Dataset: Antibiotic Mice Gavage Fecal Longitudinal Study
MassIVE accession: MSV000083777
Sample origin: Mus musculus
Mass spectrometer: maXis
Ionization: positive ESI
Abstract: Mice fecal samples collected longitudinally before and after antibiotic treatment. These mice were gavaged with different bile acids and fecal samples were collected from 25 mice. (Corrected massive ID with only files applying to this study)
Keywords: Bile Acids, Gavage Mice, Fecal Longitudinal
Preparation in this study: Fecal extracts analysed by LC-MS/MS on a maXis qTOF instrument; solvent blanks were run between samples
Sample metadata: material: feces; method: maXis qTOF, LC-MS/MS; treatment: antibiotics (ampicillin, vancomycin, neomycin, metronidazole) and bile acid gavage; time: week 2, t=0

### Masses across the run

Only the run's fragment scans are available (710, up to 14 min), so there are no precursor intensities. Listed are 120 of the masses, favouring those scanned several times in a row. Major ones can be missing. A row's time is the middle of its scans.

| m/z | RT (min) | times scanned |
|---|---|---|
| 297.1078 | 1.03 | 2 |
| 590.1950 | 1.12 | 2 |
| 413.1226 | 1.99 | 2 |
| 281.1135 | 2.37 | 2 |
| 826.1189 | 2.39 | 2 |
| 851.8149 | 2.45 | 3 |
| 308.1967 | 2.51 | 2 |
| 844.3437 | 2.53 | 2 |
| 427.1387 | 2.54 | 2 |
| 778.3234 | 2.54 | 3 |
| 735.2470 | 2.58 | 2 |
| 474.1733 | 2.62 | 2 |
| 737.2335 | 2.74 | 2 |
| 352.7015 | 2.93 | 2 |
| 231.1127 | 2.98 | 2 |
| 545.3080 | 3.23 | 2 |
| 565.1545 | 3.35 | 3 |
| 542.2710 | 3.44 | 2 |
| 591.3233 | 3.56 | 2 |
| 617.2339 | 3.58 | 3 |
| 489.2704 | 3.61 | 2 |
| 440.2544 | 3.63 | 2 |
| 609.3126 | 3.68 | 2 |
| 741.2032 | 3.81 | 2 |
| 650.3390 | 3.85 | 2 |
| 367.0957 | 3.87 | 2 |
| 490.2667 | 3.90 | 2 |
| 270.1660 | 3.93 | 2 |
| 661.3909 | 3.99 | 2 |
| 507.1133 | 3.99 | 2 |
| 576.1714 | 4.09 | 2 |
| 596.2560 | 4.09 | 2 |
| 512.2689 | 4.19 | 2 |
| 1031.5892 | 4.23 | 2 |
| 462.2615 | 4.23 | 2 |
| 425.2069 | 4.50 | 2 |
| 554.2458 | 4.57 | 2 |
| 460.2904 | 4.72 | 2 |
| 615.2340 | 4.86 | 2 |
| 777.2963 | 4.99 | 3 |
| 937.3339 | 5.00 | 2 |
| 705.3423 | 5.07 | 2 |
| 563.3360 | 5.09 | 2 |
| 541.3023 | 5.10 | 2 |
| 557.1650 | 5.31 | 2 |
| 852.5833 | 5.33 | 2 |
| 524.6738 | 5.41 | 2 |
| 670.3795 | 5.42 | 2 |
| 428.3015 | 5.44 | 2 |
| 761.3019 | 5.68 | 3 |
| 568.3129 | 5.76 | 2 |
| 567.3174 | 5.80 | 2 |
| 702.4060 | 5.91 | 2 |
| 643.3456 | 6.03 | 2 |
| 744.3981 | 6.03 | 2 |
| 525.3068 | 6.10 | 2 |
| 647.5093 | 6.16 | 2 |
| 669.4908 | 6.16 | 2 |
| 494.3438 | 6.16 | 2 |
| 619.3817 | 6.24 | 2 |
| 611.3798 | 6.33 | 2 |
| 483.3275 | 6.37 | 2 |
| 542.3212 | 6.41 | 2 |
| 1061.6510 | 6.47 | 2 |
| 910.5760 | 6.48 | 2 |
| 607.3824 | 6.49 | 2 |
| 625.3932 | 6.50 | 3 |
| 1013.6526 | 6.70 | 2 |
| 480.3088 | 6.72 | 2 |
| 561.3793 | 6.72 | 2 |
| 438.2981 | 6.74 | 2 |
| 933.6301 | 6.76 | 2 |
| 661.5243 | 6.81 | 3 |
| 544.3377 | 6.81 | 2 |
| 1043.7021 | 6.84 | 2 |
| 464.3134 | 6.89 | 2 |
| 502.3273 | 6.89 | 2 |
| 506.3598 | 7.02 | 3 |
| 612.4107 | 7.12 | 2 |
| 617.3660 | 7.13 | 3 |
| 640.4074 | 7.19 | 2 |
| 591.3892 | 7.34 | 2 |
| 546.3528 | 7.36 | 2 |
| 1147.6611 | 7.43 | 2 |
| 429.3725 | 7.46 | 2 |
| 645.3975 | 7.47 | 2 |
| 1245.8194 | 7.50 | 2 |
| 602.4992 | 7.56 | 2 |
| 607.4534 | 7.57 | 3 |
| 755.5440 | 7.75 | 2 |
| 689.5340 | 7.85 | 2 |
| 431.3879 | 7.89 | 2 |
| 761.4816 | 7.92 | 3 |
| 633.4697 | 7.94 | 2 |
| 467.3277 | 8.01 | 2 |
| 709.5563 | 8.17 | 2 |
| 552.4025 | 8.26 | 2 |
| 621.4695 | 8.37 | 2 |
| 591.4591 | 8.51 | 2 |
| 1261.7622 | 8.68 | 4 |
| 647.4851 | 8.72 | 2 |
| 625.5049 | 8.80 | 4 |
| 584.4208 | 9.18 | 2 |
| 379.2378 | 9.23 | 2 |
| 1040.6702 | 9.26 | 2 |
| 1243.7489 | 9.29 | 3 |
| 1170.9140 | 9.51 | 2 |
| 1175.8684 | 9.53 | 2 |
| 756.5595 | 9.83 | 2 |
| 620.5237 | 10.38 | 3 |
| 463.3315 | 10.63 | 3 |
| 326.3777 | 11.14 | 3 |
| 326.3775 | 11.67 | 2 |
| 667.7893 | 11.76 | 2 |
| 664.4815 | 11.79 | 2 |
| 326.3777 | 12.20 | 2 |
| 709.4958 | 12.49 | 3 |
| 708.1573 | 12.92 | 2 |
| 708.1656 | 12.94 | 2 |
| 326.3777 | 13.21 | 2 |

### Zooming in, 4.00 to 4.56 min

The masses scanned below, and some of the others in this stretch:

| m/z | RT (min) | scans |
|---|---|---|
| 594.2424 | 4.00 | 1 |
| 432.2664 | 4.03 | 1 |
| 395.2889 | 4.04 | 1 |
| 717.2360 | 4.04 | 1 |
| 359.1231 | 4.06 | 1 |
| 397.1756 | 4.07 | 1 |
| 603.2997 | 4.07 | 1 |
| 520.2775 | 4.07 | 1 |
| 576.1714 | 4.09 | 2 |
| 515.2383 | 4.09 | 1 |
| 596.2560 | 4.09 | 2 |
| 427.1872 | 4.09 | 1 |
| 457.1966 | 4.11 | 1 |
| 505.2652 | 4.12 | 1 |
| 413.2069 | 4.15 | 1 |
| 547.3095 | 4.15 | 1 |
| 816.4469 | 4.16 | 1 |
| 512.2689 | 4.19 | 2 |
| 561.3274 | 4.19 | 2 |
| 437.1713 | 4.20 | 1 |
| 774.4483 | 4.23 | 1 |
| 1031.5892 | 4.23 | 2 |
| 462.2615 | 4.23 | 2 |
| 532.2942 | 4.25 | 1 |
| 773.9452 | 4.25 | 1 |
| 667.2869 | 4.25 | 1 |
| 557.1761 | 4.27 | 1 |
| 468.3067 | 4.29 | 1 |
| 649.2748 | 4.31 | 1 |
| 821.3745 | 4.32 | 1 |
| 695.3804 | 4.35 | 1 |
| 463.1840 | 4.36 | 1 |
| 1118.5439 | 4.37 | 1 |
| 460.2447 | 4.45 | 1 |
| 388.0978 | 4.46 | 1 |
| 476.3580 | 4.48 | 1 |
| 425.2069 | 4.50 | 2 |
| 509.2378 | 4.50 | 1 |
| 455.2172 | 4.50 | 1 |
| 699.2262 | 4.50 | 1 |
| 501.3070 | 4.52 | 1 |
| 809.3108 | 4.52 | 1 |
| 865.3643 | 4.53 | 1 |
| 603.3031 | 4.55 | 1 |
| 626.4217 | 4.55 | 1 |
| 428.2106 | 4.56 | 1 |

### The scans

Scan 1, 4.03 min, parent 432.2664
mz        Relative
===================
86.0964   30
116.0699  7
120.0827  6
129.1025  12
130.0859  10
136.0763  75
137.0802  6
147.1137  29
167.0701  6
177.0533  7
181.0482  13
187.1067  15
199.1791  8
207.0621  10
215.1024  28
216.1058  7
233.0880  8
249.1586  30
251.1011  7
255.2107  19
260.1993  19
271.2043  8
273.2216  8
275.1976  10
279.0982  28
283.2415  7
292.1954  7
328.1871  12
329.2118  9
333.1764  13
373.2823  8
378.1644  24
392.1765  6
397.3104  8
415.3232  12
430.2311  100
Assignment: Fragments with one fitting formula: 136.0763 C8H10NO+, 129.1025 C6H13N2O+, 116.0699 C5H10NO2+, 86.0964 C5H12N+. Possible markers: 136.0763 (tyrosine immonium), 86.0964 (leucine or isoleucine immonium).

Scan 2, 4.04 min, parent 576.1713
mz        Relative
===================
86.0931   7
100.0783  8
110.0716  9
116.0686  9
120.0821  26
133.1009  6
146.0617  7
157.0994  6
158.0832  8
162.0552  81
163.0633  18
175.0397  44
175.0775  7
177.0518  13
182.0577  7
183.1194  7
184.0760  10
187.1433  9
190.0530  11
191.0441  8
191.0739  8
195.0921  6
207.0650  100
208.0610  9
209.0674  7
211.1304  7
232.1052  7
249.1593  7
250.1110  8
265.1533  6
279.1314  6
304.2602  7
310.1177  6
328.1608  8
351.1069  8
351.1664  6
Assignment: Tentative composition C27H30NO13+. A better scan would help confirm this.
Peak assignments: 351.1069 = C17H19O8+; 208.0610 = C10H10NO4+; 207.0650 = C11H11O4+; 184.0760 = C12H10NO+; 175.0397 = C10H7O3+; 163.0633 = C9H9NO2+•; 162.0552 = C9H8NO2+; 133.1009 = C10H13+

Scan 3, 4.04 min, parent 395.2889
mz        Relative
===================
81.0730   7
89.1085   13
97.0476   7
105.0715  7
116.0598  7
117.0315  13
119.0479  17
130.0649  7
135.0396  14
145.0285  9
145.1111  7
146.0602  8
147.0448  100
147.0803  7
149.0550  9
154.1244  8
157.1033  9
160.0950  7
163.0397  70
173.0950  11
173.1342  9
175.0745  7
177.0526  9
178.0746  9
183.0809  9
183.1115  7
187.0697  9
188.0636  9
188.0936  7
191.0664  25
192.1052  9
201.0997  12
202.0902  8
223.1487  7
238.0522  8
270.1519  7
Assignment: Fragments with one fitting formula: 130.0649 C9H8N+.

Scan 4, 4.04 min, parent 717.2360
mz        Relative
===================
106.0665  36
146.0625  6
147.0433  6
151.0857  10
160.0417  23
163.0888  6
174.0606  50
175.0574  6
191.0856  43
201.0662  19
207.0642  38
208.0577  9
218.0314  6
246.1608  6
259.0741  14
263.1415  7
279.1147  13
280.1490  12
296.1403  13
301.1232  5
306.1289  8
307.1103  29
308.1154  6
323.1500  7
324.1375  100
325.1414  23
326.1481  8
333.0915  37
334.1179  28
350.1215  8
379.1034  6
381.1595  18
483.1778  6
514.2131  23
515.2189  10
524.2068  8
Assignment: Ion C32H41N6O9S2+, likely [M+H]+ of C32H40N6O9S2; structure open. Class: Carboxylic acids and derivatives.
Peak assignments: 246.1608 = C14H20N3O+; 207.0642 = C11H11O4+; 151.0857 = C8H11N2O+; 147.0433 = C9H7O2+; 146.0625 = C6H12NOS+
Possible structures for C32H40N6O9S2 [M+H]+ (probability): CC1(C)SC(CN(C(=O)O)C(=O)C(NC(=O)C(NC(=O)C(N)c2ccccc2)C2NC(C(=O)O)C(C)(C)S2)c2ccccc2)NC1C(=O)O, p=40%; CC1(C)SC(C(NC(=O)C(NC(=O)C(NC(=O)C(N)c2ccccc2)C2NC(C(=O)O)C(C)(C)S2)c2ccccc2)C(=O)O)NC1C(=O)O, p=16%; none of these, p=44%

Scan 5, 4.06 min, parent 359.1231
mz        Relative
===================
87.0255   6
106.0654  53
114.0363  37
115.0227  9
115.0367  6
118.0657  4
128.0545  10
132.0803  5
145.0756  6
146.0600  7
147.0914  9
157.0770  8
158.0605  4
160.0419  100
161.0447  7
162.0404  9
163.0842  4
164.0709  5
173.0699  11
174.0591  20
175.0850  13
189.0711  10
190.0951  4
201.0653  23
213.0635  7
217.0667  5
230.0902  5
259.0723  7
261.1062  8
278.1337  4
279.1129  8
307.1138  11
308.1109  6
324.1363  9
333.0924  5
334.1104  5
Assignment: Fragments with one fitting formula: 147.0914 C9H11N2+, 145.0756 C9H9N2+, 132.0803 C9H10N+, 106.0654 C7H8N+.

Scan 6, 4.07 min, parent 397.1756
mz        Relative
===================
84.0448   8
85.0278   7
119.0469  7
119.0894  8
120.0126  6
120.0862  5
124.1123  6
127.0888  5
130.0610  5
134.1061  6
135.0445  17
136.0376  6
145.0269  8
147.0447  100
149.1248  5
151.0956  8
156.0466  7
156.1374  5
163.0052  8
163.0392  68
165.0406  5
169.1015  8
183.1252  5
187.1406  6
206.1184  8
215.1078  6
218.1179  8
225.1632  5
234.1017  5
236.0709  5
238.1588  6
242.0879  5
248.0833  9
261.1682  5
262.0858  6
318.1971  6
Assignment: Ion C22H25N2O5+, likely [M+H]+ of C22H24N2O5; structure open.
Peak assignments: 262.0858 = C17H12NO2+; 238.1588 = C17H20N+; 236.0709 = C15H10NO2+; 225.1632 = C17H21+; 218.1179 = C13H16NO2+; 215.1078 = C14H15O2+; 206.1184 = C12H16NO2+; 169.1015 = C13H13+; 163.0392 = C9H7O3+; 156.1374 = C9H18NO+; 151.0956 = C6H15O4+; 147.0447 = C9H7O2+; 135.0445 = C8H7O2+; 124.1123 = C8H14N+; 85.0278 = C4H5O2+; 84.0448 = C4H6NO+
Possible structures for C22H24N2O5 [M+H]+ (probability): O=C(C=Cc1ccc(O)cc1)NCCCCNC(=O)C=Cc1ccc(O)c(O)c1, p=39%; NCCCCN(C(=O)C=Cc1ccc(O)cc1)C(=O)C=Cc1ccc(O)c(O)c1 (in silico), p=3%; none of these, p=58%

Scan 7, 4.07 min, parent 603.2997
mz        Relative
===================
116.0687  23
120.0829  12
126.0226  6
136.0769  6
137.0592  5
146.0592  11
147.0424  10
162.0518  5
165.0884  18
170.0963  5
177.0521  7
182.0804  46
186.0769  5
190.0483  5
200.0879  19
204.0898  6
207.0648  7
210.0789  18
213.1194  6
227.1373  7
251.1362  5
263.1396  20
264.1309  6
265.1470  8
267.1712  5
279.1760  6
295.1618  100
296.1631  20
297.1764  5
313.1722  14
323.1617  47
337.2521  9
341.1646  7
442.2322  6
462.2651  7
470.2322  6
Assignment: Ion C30H43N4O9+, likely [M+H]+ of C30H42N4O9; structure open. Class: Carboxylic acids and derivatives. A better scan would help confirm this.
Peak assignments: 462.2651 = C29H36NO4+; 442.2322 = C24H32N3O5+; 341.1646 = C11H25N4O8+; 337.2521 = C24H33O+; 323.1617 = C16H23N2O5+; 313.1722 = C10H25N4O7+; 297.1764 = C10H25N4O6+; 295.1618 = C10H23N4O6+; 279.1760 = C20H23O+; 267.1712 = C14H23N2O3+; 263.1396 = C14H19N2O3+; 213.1194 = C5H17N4O5+; 210.0789 = C13H10N2O+•; 207.0648 = C11H11O4+; 200.0879 = C4H14N3O6+; 186.0769 = C8H12NO4+; 182.0804 = C9H12NO3+; 170.0963 = C12H12N+; 162.0518 = C4H8N3O4+; 146.0592 = C9H8NO+; 137.0592 = C8H9O2+

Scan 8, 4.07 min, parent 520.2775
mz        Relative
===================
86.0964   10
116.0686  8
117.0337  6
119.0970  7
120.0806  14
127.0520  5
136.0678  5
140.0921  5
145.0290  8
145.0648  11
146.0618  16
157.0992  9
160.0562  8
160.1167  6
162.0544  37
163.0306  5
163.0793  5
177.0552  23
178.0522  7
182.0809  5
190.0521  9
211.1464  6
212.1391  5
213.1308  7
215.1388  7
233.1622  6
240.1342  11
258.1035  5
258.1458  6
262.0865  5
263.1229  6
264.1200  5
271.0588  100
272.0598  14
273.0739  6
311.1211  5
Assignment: Fragments with one fitting formula: 120.0806 C8H10N+, 86.0964 C5H12N+.

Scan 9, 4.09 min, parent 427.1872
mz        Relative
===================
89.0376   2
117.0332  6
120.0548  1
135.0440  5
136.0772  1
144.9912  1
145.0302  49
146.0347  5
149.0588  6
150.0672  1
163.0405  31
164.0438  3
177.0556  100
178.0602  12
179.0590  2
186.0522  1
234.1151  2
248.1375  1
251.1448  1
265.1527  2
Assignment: Ion C23H27N2O6+, likely [M+H]+ of C23H26N2O6; structure open. A better scan would help confirm this.
Peak assignments: 177.0556 = C10H9O3+; 149.0588 = C9H9O2+; 135.0440 = C8H7O2+; 117.0332 = C8H5O+
Possible structures for C23H26N2O6 [M+H]+ (probability): COc1cc(C=CC(=O)NCCCCNC(=O)C=Cc2ccc(O)c(O)c2)ccc1O (in silico), p=18%; none of these, p=82%

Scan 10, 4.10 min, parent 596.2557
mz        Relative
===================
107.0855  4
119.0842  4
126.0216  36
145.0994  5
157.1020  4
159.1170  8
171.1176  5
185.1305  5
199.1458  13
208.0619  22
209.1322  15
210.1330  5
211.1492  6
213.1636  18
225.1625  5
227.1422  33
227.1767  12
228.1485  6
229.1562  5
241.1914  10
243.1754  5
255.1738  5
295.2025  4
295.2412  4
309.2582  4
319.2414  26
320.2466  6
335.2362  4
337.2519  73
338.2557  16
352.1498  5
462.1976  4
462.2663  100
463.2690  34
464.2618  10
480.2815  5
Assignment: Tentatively 3-Sulfocholyltaurine, CC(CCC(=O)NCCS(=O)(=O)O)C1CCC2C3C(O)CC4CC(OS(=O)(=O)O)CCC4(C)C3CC(O)C12C or a related isomer (C26H45NO10S2, [M+H]+). Class: Steroids and steroid derivatives.
Peak assignments: 337.2519 = C24H33O+; 335.2362 = C24H31O+; 319.2414 = C24H31+; 255.1738 = C18H23O+; 243.1754 = C17H23O+; 227.1422 = C16H19O+; 225.1625 = C17H21+; 213.1636 = C16H21+; 211.1492 = C16H19+; 209.1322 = C16H17+; 171.1176 = C13H15+; 159.1170 = C12H15+; 157.1020 = C12H13+; 126.0216 = C2H8NO3S+
Possible structures for C26H45NO10S2 [M+H]+ (probability): 3-Sulfocholyltaurine, CC(CCC(=O)NCCS(=O)(=O)O)C1CCC2C3C(O)CC4CC(OS(=O)(=O)O)CCC4(C)C3CC(O)C12C, p=40%; CC(CCC(=O)NCCS(=O)(=O)O)C1CCC2C3C(OS(=O)(=O)O)CC4CC(O)CCC4(C)C3CC(O)C12C, p=13%; CC(CCC(=O)NCCS(=O)(=O)O)C1CCC2C3C(OS(=O)(=O)O)C(O)C4CC(O)CCC4(C)C3CCC12C, p=6%; none of these, p=41%

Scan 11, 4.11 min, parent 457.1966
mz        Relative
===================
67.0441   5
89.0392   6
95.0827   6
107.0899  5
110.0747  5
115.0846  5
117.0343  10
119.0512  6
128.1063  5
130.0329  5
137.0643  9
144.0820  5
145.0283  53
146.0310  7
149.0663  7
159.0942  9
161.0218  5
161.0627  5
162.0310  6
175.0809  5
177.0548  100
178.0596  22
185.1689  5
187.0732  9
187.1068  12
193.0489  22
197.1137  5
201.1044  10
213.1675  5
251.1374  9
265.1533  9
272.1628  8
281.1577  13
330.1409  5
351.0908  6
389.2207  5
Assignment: Ion C24H29N2O7+, likely [M+H]+ of C24H28N2O7; structure open.
Peak assignments: 272.1628 = C17H22NO2+; 265.1533 = C14H21N2O3+; 251.1374 = C13H19N2O3+; 197.1137 = C6H17N2O5+; 193.0489 = C10H9O4+; 187.1068 = C8H15N2O3+; 177.0548 = C10H9O3+; 145.0283 = C9H5O2+; 128.1063 = C7H14NO+; 117.0343 = C8H5O+; 89.0392 = C7H5+

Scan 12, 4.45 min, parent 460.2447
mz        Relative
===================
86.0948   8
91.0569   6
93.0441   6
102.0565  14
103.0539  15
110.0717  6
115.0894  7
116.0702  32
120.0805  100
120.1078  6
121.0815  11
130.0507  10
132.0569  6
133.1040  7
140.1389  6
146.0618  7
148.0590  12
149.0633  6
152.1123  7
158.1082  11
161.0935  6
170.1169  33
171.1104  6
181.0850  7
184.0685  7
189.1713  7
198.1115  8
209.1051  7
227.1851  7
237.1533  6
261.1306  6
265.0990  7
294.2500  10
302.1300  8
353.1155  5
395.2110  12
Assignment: Ion C24H34N3O6+, likely [M+H]+ of C24H33N3O6; structure open. Class: Carboxylic acids and derivatives. A better scan would help confirm this.
Peak assignments: 198.1115 = C10H16NO3+; 181.0850 = C10H13O3+; 170.1169 = C9H16NO2+; 158.1082 = C12H14+•; 130.0507 = C5H8NO3+; 120.0805 = C8H10N+; 116.0702 = C5H10NO2+; 110.0717 = C5H8N3+; 103.0539 = C8H7+; 93.0441 = C5H5N2+

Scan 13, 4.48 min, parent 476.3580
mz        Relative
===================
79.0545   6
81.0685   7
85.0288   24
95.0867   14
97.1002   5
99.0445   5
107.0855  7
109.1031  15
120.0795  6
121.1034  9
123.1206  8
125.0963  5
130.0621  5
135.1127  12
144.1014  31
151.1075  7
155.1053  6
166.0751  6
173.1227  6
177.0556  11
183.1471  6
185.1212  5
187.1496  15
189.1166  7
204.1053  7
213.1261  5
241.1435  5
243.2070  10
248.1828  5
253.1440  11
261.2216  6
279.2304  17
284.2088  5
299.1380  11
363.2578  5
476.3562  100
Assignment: Tentative composition C25H50NO7+. A better scan would help confirm this.

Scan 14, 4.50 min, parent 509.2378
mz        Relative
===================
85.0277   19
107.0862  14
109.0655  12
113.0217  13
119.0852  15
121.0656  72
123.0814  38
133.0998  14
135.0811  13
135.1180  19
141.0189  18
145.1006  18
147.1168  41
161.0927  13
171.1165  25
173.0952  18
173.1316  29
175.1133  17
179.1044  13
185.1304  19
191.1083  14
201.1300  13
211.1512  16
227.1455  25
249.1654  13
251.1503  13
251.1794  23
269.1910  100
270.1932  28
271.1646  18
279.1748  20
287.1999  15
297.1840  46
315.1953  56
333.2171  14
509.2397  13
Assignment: Ion C26H37O10+, likely [M+H]+ of C26H36O10; structure open.
Peak assignments: 509.2397 = C26H37O10+ (precursor); 315.1953 = C20H27O3+; 297.1840 = C20H25O2+; 287.1999 = C19H27O2+; 279.1748 = C20H23O+; 269.1910 = C19H25O+; 251.1794 = C19H23+; 251.1503 = C11H23O6+; 173.1316 = C13H17+; 173.0952 = C12H13O+; 171.1165 = C13H15+; 147.1168 = C11H15+; 145.1006 = C11H13+; 141.0189 = C6H5O4+; 135.0811 = C9H11O+; 123.0814 = C8H11O+; 121.0656 = C8H9O+; 119.0852 = C9H11+; 109.0655 = C7H9O+; 107.0862 = C8H11+; 85.0277 = C4H5O2+

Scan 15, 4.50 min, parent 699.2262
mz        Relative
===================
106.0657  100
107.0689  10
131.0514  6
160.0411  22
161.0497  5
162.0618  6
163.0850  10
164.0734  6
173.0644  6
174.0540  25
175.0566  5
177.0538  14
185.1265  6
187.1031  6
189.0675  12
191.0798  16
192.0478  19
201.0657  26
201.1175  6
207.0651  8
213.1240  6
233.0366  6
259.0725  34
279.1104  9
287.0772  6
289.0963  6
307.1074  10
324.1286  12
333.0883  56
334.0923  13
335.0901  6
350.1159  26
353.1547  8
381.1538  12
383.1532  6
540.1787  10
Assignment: [M+H]+ of C32H38N6O8S2; probably CC1(C)SC(C(NC(=O)C(N)c2ccccc2)C(=O)NC(C(=O)NC2C(=O)N3C2SC(C)(C)C3C(=O)O)c2ccccc2)NC1C(=O)O or a near isomer. Class: Peptidomimetics.
Peak assignments: 213.1240 = C10H17N2O3+; 201.1175 = C8H17N4S+; 192.0478 = C10H10NOS+; 177.0538 = C10H9O3+; 164.0734 = C6H14NO2S+; 163.0850 = C7H9N5+•; 161.0497 = C4H9N4OS+; 106.0657 = C7H8N+

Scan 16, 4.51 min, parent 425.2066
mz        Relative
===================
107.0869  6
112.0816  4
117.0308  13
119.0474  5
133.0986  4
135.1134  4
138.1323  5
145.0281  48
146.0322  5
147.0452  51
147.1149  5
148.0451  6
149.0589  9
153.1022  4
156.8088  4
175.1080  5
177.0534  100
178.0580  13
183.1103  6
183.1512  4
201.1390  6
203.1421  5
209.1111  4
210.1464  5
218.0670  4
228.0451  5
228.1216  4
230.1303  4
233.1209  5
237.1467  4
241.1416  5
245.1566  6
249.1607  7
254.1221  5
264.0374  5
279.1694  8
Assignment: Ion C24H29N2O5+, likely [M+H]+ of C24H28N2O5; structure open.

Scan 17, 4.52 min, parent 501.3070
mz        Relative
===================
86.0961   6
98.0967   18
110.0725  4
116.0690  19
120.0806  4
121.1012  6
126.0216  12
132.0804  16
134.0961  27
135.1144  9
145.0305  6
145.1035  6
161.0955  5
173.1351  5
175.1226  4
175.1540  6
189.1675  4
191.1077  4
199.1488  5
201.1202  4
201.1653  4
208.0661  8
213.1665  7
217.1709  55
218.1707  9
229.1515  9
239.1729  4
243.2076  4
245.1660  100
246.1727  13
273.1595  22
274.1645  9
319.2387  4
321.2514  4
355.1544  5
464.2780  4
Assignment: Ion C27H41N4O5+, likely [M+H]+ of C27H40N4O5; structure open. A better scan would help confirm this.
Peak assignments: 355.1544 = C21H23O5+; 273.1595 = C16H21N2O2+; 246.1727 = C15H22N2O+•; 245.1660 = C15H21N2O+; 217.1709 = C14H21N2+; 199.1488 = C15H19+; 161.0955 = C11H13O+; 134.0961 = C9H12N+; 132.0804 = C9H10N+; 121.1012 = C9H13+; 98.0967 = C6H12N+; 86.0961 = C5H12N+

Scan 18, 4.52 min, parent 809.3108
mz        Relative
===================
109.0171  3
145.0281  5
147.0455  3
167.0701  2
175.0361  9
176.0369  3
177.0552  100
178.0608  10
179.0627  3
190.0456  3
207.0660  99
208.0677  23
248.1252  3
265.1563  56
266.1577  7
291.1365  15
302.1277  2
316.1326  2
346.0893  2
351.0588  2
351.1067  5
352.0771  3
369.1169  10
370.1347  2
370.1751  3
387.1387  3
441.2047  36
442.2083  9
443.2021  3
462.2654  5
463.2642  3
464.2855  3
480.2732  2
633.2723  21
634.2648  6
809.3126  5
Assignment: Tentative composition C41H49N2O15+.
Peak assignments: 809.3126 = C41H49N2O15+ (precursor); 634.2648 = C35H40NO10+; 462.2654 = C29H36NO4+; 369.1169 = C17H21O9+; 351.1067 = C17H19O8+; 291.1365 = C20H19O2+; 265.1563 = C14H21N2O3+; 207.0660 = C11H11O4+; 177.0552 = C10H9O3+; 145.0281 = C9H5O2+

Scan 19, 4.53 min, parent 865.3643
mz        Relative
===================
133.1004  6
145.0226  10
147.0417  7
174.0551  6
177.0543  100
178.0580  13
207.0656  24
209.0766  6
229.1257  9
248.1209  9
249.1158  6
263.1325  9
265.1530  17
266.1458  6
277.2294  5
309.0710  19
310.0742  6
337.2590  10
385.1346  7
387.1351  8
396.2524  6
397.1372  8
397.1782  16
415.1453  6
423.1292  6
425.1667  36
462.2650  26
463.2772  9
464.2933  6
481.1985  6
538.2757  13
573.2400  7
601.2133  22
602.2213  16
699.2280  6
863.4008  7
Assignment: Tentative composition C46H57O16+. A better scan would help confirm this.
Peak assignments: 699.2280 = C35H39O15+; 602.2213 = C27H38O15+•; 601.2133 = C27H37O15+; 573.2400 = C23H41O16+; 538.2757 = C28H42O10+•; 481.1985 = C31H29O5+; 425.1667 = C17H29O12+; 423.1292 = C20H23O10+; 415.1453 = C15H27O13+; 397.1782 = C27H25O3+; 385.1346 = C14H25O12+; 337.2590 = C17H37O6+; 207.0656 = C11H11O4+; 177.0543 = C10H9O3+; 133.1004 = C10H13+

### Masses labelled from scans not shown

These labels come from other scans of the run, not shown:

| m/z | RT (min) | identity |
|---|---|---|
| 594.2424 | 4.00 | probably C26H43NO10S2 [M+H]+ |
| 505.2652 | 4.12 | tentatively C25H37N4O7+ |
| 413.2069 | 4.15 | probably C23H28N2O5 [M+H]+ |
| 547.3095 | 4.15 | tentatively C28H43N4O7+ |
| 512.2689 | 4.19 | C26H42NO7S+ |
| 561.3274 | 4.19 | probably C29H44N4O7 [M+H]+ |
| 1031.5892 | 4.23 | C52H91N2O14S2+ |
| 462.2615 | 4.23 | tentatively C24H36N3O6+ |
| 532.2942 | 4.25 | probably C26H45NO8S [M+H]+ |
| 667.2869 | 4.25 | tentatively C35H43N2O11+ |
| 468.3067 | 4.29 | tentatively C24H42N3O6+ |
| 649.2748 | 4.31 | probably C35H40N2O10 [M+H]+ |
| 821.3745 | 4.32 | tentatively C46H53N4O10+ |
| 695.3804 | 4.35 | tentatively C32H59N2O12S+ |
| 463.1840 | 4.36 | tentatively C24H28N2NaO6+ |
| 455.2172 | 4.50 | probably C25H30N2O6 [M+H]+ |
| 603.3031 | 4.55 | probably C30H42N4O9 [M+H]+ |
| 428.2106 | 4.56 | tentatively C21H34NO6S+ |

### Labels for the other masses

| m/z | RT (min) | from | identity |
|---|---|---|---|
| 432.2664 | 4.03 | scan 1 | not assigned |
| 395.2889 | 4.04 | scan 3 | not assigned |
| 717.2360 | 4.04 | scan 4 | probably C32H40N6O9S2 [M+H]+ |
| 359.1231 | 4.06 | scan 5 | not assigned |
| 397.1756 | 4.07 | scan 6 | probably C22H24N2O5 [M+H]+ |
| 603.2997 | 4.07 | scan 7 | probably C30H42N4O9 [M+H]+ |
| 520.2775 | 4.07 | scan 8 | not assigned |
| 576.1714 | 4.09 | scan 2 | tentatively C27H30NO13+ |
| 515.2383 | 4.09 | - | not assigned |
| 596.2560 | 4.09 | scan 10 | tentatively 3-Sulfocholyltaurine or an isomer, C26H45NO10S2 [M+H]+ |
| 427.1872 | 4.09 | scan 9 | probably C23H26N2O6 [M+H]+ |
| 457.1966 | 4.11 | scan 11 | probably C24H28N2O7 [M+H]+ |
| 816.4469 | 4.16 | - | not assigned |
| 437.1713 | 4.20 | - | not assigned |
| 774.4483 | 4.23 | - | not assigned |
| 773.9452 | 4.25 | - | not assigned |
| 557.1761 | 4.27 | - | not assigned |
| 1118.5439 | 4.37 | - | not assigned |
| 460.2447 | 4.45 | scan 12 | probably C24H33N3O6 [M+H]+ |
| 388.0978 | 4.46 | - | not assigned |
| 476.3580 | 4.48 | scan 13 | tentatively C25H50NO7+ |
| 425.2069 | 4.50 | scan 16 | probably C24H28N2O5 [M+H]+ |
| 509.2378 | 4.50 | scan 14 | probably C26H36O10 [M+H]+ |
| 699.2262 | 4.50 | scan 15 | likely CC1(C)SC(C(NC(=O)C(N)c2ccccc2)C(=O)NC(C(=O)NC2C(=O)N3C2SC(C)(C)C3C(=O)O)c2ccccc2)NC1C(=O)O or an isomer, C32H38N6O8S2 [M+H]+ |
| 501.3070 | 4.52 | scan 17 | probably C27H40N4O5 [M+H]+ |
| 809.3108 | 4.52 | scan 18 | tentatively C41H49N2O15+ |
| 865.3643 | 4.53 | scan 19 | tentatively C46H57O16+ |
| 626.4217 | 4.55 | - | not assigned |